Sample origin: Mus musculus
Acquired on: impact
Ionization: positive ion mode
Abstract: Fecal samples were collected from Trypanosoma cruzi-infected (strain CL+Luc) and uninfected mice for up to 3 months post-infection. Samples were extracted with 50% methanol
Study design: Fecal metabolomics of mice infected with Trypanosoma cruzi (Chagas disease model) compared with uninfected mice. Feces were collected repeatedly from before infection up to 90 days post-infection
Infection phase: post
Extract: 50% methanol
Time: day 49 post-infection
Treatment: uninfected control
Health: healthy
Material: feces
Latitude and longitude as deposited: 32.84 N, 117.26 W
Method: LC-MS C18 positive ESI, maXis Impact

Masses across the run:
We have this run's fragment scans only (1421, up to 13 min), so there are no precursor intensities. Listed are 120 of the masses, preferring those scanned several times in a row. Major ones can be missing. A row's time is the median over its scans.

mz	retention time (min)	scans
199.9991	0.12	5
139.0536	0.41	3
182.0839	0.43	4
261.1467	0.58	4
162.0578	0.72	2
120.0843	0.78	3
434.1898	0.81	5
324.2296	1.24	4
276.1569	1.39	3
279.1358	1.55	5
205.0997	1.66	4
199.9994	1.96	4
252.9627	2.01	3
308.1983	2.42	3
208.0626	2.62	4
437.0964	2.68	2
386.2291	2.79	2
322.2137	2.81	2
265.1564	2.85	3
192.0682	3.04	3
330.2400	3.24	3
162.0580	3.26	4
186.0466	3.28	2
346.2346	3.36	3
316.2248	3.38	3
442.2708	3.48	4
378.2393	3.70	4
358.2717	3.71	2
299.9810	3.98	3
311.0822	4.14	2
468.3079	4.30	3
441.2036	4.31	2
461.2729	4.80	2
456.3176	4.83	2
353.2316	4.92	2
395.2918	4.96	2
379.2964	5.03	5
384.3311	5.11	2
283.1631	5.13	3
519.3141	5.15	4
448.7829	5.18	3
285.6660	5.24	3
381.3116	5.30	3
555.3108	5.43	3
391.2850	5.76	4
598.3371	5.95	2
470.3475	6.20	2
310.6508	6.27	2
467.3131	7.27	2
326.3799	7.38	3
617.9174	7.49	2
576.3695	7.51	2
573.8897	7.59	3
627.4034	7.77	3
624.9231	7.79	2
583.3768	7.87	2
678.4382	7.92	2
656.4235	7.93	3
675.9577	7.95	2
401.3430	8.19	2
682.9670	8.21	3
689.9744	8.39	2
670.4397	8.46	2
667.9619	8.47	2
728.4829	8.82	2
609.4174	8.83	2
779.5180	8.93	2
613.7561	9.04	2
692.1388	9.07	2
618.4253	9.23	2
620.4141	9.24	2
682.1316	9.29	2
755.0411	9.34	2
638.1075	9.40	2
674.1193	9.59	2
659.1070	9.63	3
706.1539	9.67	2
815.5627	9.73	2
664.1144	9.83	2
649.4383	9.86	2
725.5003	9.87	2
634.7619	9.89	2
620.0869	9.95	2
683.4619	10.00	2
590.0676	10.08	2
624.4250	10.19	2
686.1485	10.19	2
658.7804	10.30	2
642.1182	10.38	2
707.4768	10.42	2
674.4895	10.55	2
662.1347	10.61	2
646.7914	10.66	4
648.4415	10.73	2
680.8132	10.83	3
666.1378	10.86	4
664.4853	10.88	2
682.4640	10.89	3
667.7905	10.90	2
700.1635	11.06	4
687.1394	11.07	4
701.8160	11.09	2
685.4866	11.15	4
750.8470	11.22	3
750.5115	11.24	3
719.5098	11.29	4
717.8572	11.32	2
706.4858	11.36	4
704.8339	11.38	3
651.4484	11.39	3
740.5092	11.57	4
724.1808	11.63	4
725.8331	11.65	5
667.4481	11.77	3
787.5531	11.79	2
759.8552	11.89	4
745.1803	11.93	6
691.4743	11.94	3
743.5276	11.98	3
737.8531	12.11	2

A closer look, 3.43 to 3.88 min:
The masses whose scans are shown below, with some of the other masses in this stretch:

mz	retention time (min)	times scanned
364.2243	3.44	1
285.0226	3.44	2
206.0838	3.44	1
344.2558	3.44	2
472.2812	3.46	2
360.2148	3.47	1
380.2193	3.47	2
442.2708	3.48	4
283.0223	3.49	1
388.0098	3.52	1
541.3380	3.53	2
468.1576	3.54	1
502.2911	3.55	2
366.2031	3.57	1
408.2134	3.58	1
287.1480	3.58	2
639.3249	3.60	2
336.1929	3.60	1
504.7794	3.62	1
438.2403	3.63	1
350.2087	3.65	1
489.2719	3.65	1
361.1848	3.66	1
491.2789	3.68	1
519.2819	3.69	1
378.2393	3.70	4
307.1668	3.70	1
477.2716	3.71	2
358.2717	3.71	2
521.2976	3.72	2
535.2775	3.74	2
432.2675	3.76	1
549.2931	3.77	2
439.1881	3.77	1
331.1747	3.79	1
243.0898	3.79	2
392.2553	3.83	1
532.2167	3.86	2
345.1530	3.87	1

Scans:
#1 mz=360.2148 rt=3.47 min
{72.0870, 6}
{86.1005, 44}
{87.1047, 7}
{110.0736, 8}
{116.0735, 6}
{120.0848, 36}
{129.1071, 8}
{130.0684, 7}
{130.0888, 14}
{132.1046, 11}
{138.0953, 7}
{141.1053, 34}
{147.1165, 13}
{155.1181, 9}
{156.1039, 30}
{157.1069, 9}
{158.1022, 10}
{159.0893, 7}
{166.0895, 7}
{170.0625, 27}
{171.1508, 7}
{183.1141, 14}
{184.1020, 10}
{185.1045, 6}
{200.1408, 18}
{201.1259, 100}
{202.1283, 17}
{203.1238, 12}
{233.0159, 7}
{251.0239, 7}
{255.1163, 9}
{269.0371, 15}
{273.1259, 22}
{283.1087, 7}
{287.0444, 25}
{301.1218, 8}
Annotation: Likely formula C16H29N3O6 ([M+H]+, ion C16H30N3O6+). This scan alone may not settle the call. Estimated probability 0.90.
Annotated peaks:
  130.0888 C6H12NO2+
  132.1046 C6H14NO2+
  155.1181 C8H15N2O+
  156.1039 C8H14NO2+
  170.0625 C11H8NO+
  171.1508 C9H19N2O+ loss of C7H11NO5
  183.1141 C9H15N2O2+ loss of C7H15NO4
  200.1408 C9H18N3O2+ loss of C7H12O4
  201.1259 C9H17N2O3+ loss of C7H13NO3

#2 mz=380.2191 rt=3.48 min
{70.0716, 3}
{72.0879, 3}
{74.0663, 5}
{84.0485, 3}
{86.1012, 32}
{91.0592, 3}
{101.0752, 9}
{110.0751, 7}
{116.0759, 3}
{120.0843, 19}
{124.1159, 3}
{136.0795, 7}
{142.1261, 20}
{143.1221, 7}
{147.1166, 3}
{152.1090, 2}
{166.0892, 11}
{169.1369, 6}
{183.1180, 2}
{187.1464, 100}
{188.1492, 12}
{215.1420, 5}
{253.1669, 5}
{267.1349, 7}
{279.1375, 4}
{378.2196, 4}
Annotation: Likely formula C19H29N3O5 ([M+H]+, ion C19H30N3O5+). Estimated probability 0.90. Class: Polypeptides.
Annotated peaks:
  166.0892 C9H12NO2+
  187.1464 C9H19N2O2+ loss of C10H11NO3
  215.1420 C10H19N2O3+ loss of C9H11NO2
  267.1349 C13H19N2O4+ loss of C6H11NO
Ranked candidates for C19H29N3O5 [M+H]+:
  Thr-Leu-Phe, CC(C)CC(NC(=O)C(N)C(C)O)C(=O)NC(Cc1ccccc1)C(=O)O 0.12
  Thr-Ile-Phe, CCC(C)C(NC(=O)C(N)C(C)O)C(=O)NC(Cc1ccccc1)C(=O)O 0.11
  not listed 0.77

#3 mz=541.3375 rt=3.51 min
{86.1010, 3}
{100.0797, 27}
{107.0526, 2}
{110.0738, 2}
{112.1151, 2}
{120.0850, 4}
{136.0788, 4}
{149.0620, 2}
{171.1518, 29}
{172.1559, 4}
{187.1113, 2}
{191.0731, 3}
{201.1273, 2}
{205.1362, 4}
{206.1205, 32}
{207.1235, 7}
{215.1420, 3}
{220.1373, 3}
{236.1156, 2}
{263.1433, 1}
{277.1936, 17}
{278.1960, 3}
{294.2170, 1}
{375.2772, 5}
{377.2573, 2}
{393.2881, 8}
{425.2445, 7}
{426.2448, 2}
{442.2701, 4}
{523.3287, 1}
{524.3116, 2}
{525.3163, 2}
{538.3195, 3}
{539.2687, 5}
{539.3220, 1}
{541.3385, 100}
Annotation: Tentative composition C30H45N4O5+. This scan alone may not settle the call. Estimated probability 0.73.
Annotated peaks:
  149.0620 C9H9O2+
  171.1518 C9H19N2O+
  191.0731 C11H11O3+
  205.1362 C12H17N2O+
  206.1205 C12H16NO2+
  215.1420 C10H19N2O3+
  220.1373 C13H18NO2+
  277.1936 C16H25N2O2+
  375.2772 C21H35N4O2+ loss of C9H10O3
  377.2573 C20H33N4O3+ loss of C10H12O2
  393.2881 C21H37N4O3+ loss of C9H8O2
  425.2445 C25H33N2O4+ loss of C5H12N2O
  442.2701 C25H36N3O4+ loss of C5H9NO
  523.3287 C30H43N4O4+ loss of H2O
  525.3163 C29H41N4O5+ loss of CH4
  541.3385 C30H45N4O5+ precursor

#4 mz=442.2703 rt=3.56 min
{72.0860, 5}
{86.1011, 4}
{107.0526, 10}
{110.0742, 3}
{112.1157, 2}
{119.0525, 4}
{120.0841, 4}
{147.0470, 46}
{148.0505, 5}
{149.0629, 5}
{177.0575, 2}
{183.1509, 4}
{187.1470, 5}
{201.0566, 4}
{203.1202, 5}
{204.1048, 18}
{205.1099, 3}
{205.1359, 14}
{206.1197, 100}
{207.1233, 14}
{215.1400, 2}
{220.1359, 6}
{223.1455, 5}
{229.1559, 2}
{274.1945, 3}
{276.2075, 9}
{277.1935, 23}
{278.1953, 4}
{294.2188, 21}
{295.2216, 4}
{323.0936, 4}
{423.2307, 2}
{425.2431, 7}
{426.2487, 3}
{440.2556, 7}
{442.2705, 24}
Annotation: Likely formula C25H35N3O4 ([M+H]+, ion C25H36N3O4+). Estimated probability 0.82. Class: Phenols. This scan alone may not settle the call.
Annotated peaks:
  187.1470 C9H19N2O2+
  201.0566 C12H9O3+
  203.1202 C12H15N2O+
  204.1048 C12H14NO2+
  205.1359 C12H17N2O+
  206.1197 C12H16NO2+
  220.1359 C13H18NO2+
  223.1455 C12H19N2O2+
  277.1935 C16H25N2O2+ loss of C9H11NO2
  294.2188 C16H28N3O2+ loss of C9H8O2
  442.2705 C25H36N3O4+ precursor
Ranked candidates for C25H35N3O4 [M+H]+:
  NCCCCN(CCCNC(=O)CCc1ccc(O)cc1)C(=O)CCc1ccc(O)cc1 (in silico) 0.10
  O=C(CCc1ccc(O)cc1)NCCCCNCCCNC(=O)CCc1ccc(O)cc1 (in silico) 0.04
  not listed 0.86

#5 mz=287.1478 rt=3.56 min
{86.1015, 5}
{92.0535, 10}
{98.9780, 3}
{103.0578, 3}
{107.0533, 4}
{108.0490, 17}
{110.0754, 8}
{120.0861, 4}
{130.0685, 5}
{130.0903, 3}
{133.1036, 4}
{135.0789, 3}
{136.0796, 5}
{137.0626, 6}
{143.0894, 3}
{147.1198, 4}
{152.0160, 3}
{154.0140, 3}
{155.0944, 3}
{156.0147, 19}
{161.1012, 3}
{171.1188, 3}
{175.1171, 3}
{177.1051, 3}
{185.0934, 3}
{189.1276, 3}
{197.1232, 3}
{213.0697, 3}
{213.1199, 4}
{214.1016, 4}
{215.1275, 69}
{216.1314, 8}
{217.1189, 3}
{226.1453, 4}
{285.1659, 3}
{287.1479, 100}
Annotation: Likely formula C12H24O6 ([M+Na]+, ion C12H24NaO6+). Estimated probability 0.84. Class: Carboxylic acids and derivatives. This scan alone may not settle the call.
Annotated peaks:
  133.1036 C10H13+
  147.1198 C11H15+
  215.1275 C9H20NaO4+ loss of C3H4O2
  287.1479 C12H24NaO6+ precursor
Ranked candidates for C12H24O6 [M+Na]+:
  3-[2-[2-(2-propoxyethoxy)ethoxy]ethoxy]propanoic acid, CCCOCCOCCOCCOCCC(=O)O 0.39
  not listed 0.61

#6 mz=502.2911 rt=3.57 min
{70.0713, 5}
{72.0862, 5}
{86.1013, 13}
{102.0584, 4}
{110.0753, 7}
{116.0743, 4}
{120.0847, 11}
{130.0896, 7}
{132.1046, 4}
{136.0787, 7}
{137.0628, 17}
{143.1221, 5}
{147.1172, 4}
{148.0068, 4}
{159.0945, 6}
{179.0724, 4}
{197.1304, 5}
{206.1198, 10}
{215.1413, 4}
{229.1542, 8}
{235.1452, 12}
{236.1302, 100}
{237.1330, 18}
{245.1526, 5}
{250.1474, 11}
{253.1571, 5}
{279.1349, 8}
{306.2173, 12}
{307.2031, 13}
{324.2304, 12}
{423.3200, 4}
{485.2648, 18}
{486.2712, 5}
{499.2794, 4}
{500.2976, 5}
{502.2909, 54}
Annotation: Tentative composition C27H40N3O6+. Estimated probability 0.60.
Annotated peaks:
  147.1172 C11H15+
  159.0945 C10H11N2+
  179.0724 C10H11O3+
  197.1304 C10H17N2O2+
  206.1198 C12H16NO2+
  215.1413 C10H19N2O3+
  235.1452 C13H19N2O2+
  236.1302 C13H18NO3+
  245.1526 C11H21N2O4+
  250.1474 C14H20NO3+
  253.1571 C13H21N2O3+
  279.1349 C14H19N2O4+
  307.2031 C17H27N2O3+ loss of C10H13NO3
  324.2304 C17H30N3O3+ loss of C10H10O3
  485.2648 C27H37N2O6+ loss of NH3
  502.2909 C27H40N3O6+ precursor
Ranked candidates for C27H39N3O6 [M+H]+:
  COc1cc(CCC(=O)NCCCN(CCCCN)C(=O)CCc2ccc(O)c(OC)c2)ccc1O (in silico) 0.09
  COc1cc(CCC(=O)NCCCCNCCCNC(=O)CCc2ccc(O)c(OC)c2)ccc1O (in silico) 0.04
  not listed 0.87

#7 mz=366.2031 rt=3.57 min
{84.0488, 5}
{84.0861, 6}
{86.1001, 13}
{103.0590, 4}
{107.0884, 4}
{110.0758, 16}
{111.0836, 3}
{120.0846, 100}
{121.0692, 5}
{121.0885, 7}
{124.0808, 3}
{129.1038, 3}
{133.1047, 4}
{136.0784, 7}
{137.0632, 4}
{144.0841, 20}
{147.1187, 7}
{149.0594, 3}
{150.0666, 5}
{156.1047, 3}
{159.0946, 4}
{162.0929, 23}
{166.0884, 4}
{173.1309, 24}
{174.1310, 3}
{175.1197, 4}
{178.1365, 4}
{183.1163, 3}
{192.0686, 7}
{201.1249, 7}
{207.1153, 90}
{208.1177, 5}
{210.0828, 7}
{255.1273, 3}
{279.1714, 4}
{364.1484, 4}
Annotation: Composition C18H28N3O5+; not identified further. Much of the strong signal is not assigned to this ion.

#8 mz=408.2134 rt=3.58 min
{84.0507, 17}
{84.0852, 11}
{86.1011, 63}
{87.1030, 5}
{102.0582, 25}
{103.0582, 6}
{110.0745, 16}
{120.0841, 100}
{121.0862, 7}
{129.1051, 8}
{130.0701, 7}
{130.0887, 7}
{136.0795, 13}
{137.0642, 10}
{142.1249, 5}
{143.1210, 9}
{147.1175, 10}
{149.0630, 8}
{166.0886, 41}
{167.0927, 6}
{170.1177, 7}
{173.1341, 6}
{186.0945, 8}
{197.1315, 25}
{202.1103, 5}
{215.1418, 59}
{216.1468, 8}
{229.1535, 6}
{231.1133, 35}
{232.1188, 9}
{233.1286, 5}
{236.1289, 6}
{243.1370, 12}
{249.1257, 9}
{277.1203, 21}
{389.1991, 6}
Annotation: Composition C20H30N3O6+; not identified further. Much of the strong signal is not assigned to this ion.

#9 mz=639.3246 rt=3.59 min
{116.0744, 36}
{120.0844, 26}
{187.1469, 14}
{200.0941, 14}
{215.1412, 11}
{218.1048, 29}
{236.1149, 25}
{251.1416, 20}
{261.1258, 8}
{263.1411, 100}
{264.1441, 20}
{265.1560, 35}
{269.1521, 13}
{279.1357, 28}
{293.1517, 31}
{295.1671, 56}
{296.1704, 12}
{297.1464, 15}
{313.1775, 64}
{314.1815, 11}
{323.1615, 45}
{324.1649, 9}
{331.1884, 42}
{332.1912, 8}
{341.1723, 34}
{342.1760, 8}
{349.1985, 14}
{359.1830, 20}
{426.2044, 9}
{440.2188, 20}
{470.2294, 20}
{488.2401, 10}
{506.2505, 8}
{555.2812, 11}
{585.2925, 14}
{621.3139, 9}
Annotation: Tentative composition C30H47N4O11+. Estimated probability 0.64.
Annotated peaks:
  187.1469 C9H19N2O2+
  200.0941 C9H14NO4+
  215.1412 C10H19N2O3+
  218.1048 C9H16NO5+
  236.1149 C9H18NO6+
  251.1416 C13H19N2O3+
  261.1258 C14H17N2O3+
  263.1411 C14H19N2O3+
  265.1560 C14H21N2O3+
  269.1521 C13H21N2O4+
  279.1357 C14H19N2O4+
  293.1517 C15H21N2O4+
  295.1671 C15H23N2O4+
  297.1464 C14H21N2O5+
  440.2188 C18H34NO11+ loss of C12H13N3
  585.2925 C30H41N4O8+ loss of 3 H2O
  621.3139 C30H45N4O10+ loss of H2O
Ranked candidates for C30H46N4O11 [M+H]+:
  CC(C)CC(NC(=O)C(NCC(=O)C(O)C(O)C(O)CO)C(C)O)C(=O)NC(Cc1ccccc1)C(=O)N1CCCC1C(=O)O (in silico) 0.14
  not listed 0.86

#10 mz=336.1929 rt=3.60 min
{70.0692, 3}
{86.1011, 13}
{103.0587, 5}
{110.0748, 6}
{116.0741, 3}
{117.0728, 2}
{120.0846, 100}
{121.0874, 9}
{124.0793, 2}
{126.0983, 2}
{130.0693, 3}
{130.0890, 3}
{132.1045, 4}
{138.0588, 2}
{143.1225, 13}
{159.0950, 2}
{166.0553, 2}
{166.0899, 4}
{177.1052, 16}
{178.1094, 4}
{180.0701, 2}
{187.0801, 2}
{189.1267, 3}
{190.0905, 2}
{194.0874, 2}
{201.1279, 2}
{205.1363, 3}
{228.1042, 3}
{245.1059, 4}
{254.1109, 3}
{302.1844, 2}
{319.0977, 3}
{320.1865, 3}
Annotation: Composition C17H26N3O4+; not identified further. Much of the strong signal is not assigned to this ion.

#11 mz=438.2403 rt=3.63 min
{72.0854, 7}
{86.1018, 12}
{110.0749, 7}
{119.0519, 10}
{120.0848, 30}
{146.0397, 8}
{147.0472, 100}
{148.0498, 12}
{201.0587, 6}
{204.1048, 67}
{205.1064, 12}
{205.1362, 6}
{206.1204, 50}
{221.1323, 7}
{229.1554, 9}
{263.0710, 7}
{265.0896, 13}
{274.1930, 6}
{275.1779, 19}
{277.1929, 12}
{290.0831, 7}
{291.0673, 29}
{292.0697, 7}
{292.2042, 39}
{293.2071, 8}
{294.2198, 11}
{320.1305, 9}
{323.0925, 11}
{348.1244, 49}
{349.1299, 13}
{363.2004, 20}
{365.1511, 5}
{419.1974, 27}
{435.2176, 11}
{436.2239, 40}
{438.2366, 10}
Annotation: Tentative composition C25H32N3O4+.

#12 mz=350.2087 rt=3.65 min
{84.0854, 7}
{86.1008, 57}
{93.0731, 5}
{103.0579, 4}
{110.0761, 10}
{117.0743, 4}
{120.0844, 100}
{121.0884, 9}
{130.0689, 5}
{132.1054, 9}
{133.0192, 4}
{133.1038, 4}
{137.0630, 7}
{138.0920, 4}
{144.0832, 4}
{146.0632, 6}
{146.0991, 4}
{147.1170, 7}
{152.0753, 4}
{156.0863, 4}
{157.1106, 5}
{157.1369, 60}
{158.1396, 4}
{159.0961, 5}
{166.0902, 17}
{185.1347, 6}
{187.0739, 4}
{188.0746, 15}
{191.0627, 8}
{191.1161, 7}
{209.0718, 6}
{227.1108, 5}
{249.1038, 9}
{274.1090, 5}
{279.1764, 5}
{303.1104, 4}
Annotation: Composition C18H28N3O4+; not identified further. Much of the strong signal is not assigned to this ion.

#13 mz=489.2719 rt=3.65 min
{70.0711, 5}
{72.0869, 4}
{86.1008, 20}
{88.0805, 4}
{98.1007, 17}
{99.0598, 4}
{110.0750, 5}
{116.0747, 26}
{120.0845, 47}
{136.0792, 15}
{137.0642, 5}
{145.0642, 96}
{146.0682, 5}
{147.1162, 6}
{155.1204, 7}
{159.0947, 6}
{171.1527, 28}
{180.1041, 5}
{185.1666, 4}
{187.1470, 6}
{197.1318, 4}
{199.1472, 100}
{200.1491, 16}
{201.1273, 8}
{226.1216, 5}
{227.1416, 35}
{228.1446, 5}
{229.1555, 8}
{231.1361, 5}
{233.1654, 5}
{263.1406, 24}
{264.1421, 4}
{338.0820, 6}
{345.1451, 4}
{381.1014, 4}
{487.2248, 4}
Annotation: Tentative composition C25H37N4O6+. Estimated probability 0.64.
Annotated peaks:
  155.1204 C8H15N2O+
  159.0947 C10H11N2+
  180.1041 C10H14NO2+
  185.1666 C10H21N2O+
  187.1470 C9H19N2O2+
  199.1472 C10H19N2O2+
  226.1216 C10H16N3O3+
  227.1416 C11H19N2O3+
  229.1555 C11H21N2O3+
  231.1361 C10H19N2O4+
  233.1654 C14H21N2O+
  263.1406 C14H19N2O3+
  345.1451 C18H21N2O5+ loss of C7H16N2O

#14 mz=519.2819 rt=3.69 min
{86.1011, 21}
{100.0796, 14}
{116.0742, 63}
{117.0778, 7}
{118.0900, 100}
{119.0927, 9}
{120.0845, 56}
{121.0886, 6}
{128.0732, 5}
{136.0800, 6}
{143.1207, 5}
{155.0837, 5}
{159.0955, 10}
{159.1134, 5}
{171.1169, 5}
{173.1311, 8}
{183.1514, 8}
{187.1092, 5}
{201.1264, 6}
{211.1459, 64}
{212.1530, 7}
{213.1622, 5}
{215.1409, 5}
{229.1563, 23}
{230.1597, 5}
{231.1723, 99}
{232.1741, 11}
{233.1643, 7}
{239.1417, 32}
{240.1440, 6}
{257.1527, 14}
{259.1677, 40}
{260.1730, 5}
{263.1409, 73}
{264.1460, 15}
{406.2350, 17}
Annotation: Likely formula C26H38N4O7 ([M+H]+, ion C26H39N4O7+). This scan alone may not settle the call. Estimated probability 0.85.
Annotated peaks:
  128.0732 C6H10NO2+
  143.1207 C7H15N2O+
  155.0837 C7H11N2O2+
  159.1134 C7H15N2O2+
  171.1169 C13H15+
  173.1311 C8H17N2O2+
  183.1514 C10H19N2O+
  187.1092 C8H15N2O3+
  201.1264 C9H17N2O3+
  211.1459 C11H19N2O2+
  213.1622 C11H21N2O2+
  215.1409 C10H19N2O3+
  229.1563 C11H21N2O3+
  231.1723 C11H23N2O3+
  239.1417 C12H19N2O3+
  257.1527 C12H21N2O4+
  259.1677 C12H23N2O4+
  263.1409 C14H19N2O3+
  406.2350 C21H32N3O5+ loss of C5H7NO2

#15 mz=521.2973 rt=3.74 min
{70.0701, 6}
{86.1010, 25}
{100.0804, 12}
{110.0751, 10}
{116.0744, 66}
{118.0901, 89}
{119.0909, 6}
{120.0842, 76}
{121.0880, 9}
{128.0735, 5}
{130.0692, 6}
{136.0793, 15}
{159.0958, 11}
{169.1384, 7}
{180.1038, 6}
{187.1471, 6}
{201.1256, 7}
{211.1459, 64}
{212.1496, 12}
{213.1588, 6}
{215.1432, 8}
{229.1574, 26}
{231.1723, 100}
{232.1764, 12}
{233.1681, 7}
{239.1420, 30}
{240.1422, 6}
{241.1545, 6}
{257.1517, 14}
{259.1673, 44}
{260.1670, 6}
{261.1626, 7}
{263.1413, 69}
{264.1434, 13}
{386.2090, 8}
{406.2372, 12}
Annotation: Tentative composition C26H41N4O7+. Estimated probability 0.51.
Annotated peaks:
  180.1038 C10H14NO2+
  187.1471 C9H19N2O2+
  201.1256 C9H17N2O3+
  211.1459 C11H19N2O2+
  229.1574 C11H21N2O3+
  231.1723 C11H23N2O3+
  233.1681 C14H21N2O+
  239.1420 C12H19N2O3+
  240.1422 C16H18NO+
  241.1545 C7H21N4O5+
  257.1517 C12H21N2O4+
  259.1673 C12H23N2O4+
  260.1670 C16H22NO2+
  261.1626 C15H21N2O2+
  263.1413 C14H19N2O3+
  386.2090 C21H28N3O4+ loss of C5H13NO3
  406.2372 C21H32N3O5+ loss of C5H9NO2

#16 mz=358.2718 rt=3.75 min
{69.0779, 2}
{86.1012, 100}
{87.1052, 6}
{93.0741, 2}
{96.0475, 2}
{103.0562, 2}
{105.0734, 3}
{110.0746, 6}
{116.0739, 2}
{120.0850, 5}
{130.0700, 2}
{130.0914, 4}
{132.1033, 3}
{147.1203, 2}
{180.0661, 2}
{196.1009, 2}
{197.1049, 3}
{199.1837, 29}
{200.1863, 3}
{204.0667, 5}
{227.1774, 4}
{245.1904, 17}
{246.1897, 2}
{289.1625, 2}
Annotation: Tentative composition C18H36N3O4+. Much of the strong signal is not assigned to this ion.

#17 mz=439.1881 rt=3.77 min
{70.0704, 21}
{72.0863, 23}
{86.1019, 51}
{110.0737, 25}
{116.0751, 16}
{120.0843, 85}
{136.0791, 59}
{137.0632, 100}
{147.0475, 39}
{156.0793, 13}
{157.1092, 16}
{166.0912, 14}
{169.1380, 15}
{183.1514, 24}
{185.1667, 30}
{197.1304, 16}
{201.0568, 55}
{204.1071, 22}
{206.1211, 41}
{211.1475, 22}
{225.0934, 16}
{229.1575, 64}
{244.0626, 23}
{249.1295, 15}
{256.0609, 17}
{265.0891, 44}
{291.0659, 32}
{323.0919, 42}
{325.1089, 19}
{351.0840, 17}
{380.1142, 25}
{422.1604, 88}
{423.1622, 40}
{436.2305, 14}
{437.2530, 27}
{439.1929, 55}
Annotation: Tentative composition C24H27N2O6+. This scan alone may not settle the call.

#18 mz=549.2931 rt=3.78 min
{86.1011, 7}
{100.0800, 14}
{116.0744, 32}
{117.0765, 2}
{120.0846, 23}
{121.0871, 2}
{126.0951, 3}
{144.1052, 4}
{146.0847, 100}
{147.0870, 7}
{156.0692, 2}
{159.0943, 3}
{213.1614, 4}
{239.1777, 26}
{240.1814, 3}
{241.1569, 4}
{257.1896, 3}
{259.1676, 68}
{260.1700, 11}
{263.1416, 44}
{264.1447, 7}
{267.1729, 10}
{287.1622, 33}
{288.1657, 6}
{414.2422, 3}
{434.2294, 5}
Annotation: Tentative composition C27H41N4O8+. Estimated probability 0.63.
Annotated peaks:
  213.1614 C11H21N2O2+
  239.1777 C13H23N2O2+
  241.1569 C12H21N2O3+
  259.1676 C12H23N2O4+
  263.1416 C14H19N2O3+
  267.1729 C14H23N2O3+
  287.1622 C13H23N2O5+
  434.2294 C22H32N3O6+ loss of C5H9NO2

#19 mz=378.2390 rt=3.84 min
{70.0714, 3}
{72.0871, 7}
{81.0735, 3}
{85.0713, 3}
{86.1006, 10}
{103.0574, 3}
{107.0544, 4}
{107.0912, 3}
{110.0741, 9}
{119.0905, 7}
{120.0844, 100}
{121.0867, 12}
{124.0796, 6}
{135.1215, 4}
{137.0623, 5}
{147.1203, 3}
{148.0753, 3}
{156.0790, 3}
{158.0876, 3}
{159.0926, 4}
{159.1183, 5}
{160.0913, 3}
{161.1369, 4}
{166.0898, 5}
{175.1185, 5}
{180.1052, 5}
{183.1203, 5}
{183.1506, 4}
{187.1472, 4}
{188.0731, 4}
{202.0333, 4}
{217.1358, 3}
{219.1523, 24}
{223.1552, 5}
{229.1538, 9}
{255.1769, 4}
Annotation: Tentative composition C20H32N3O4+. This scan alone may not settle the call. Much of the strong signal is not assigned to this ion.

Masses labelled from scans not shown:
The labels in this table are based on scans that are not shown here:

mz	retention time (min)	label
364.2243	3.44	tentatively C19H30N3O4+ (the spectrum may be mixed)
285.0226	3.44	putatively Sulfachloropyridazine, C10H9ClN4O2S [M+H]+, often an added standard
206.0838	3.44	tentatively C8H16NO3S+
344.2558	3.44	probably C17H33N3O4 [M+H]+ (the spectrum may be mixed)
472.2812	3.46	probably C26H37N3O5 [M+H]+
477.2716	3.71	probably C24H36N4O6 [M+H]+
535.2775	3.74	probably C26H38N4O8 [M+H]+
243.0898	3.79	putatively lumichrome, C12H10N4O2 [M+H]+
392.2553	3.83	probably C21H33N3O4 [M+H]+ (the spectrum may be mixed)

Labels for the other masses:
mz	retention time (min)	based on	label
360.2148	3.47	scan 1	probably C16H29N3O6 [M+H]+
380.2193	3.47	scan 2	probably C19H29N3O5 [M+H]+
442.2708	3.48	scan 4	probably C25H35N3O4 [M+H]+
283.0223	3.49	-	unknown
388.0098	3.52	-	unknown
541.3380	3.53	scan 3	tentatively C30H45N4O5+
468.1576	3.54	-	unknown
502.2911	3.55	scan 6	tentatively C27H40N3O6+
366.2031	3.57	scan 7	probably C18H28N3O5+ (the spectrum may be mixed)
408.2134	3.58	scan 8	probably C20H30N3O6+ (the spectrum may be mixed)
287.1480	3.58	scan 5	probably C12H24O6 [M+Na]+
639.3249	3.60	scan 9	tentatively C30H47N4O11+
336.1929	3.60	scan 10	probably C17H26N3O4+ (the spectrum may be mixed)
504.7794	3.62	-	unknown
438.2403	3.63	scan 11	tentatively C25H32N3O4+
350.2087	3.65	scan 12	probably C18H28N3O4+ (the spectrum may be mixed)
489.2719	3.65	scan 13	tentatively C25H37N4O6+
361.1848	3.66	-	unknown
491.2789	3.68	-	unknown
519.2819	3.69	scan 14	probably C26H38N4O7 [M+H]+
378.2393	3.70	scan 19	tentatively C20H32N3O4+ (the spectrum may be mixed)
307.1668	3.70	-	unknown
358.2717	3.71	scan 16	tentatively C18H36N3O4+ (the spectrum may be mixed)
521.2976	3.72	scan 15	tentatively C26H41N4O7+
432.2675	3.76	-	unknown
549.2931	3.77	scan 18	tentatively C27H41N4O8+
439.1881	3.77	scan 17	tentatively C24H27N2O6+
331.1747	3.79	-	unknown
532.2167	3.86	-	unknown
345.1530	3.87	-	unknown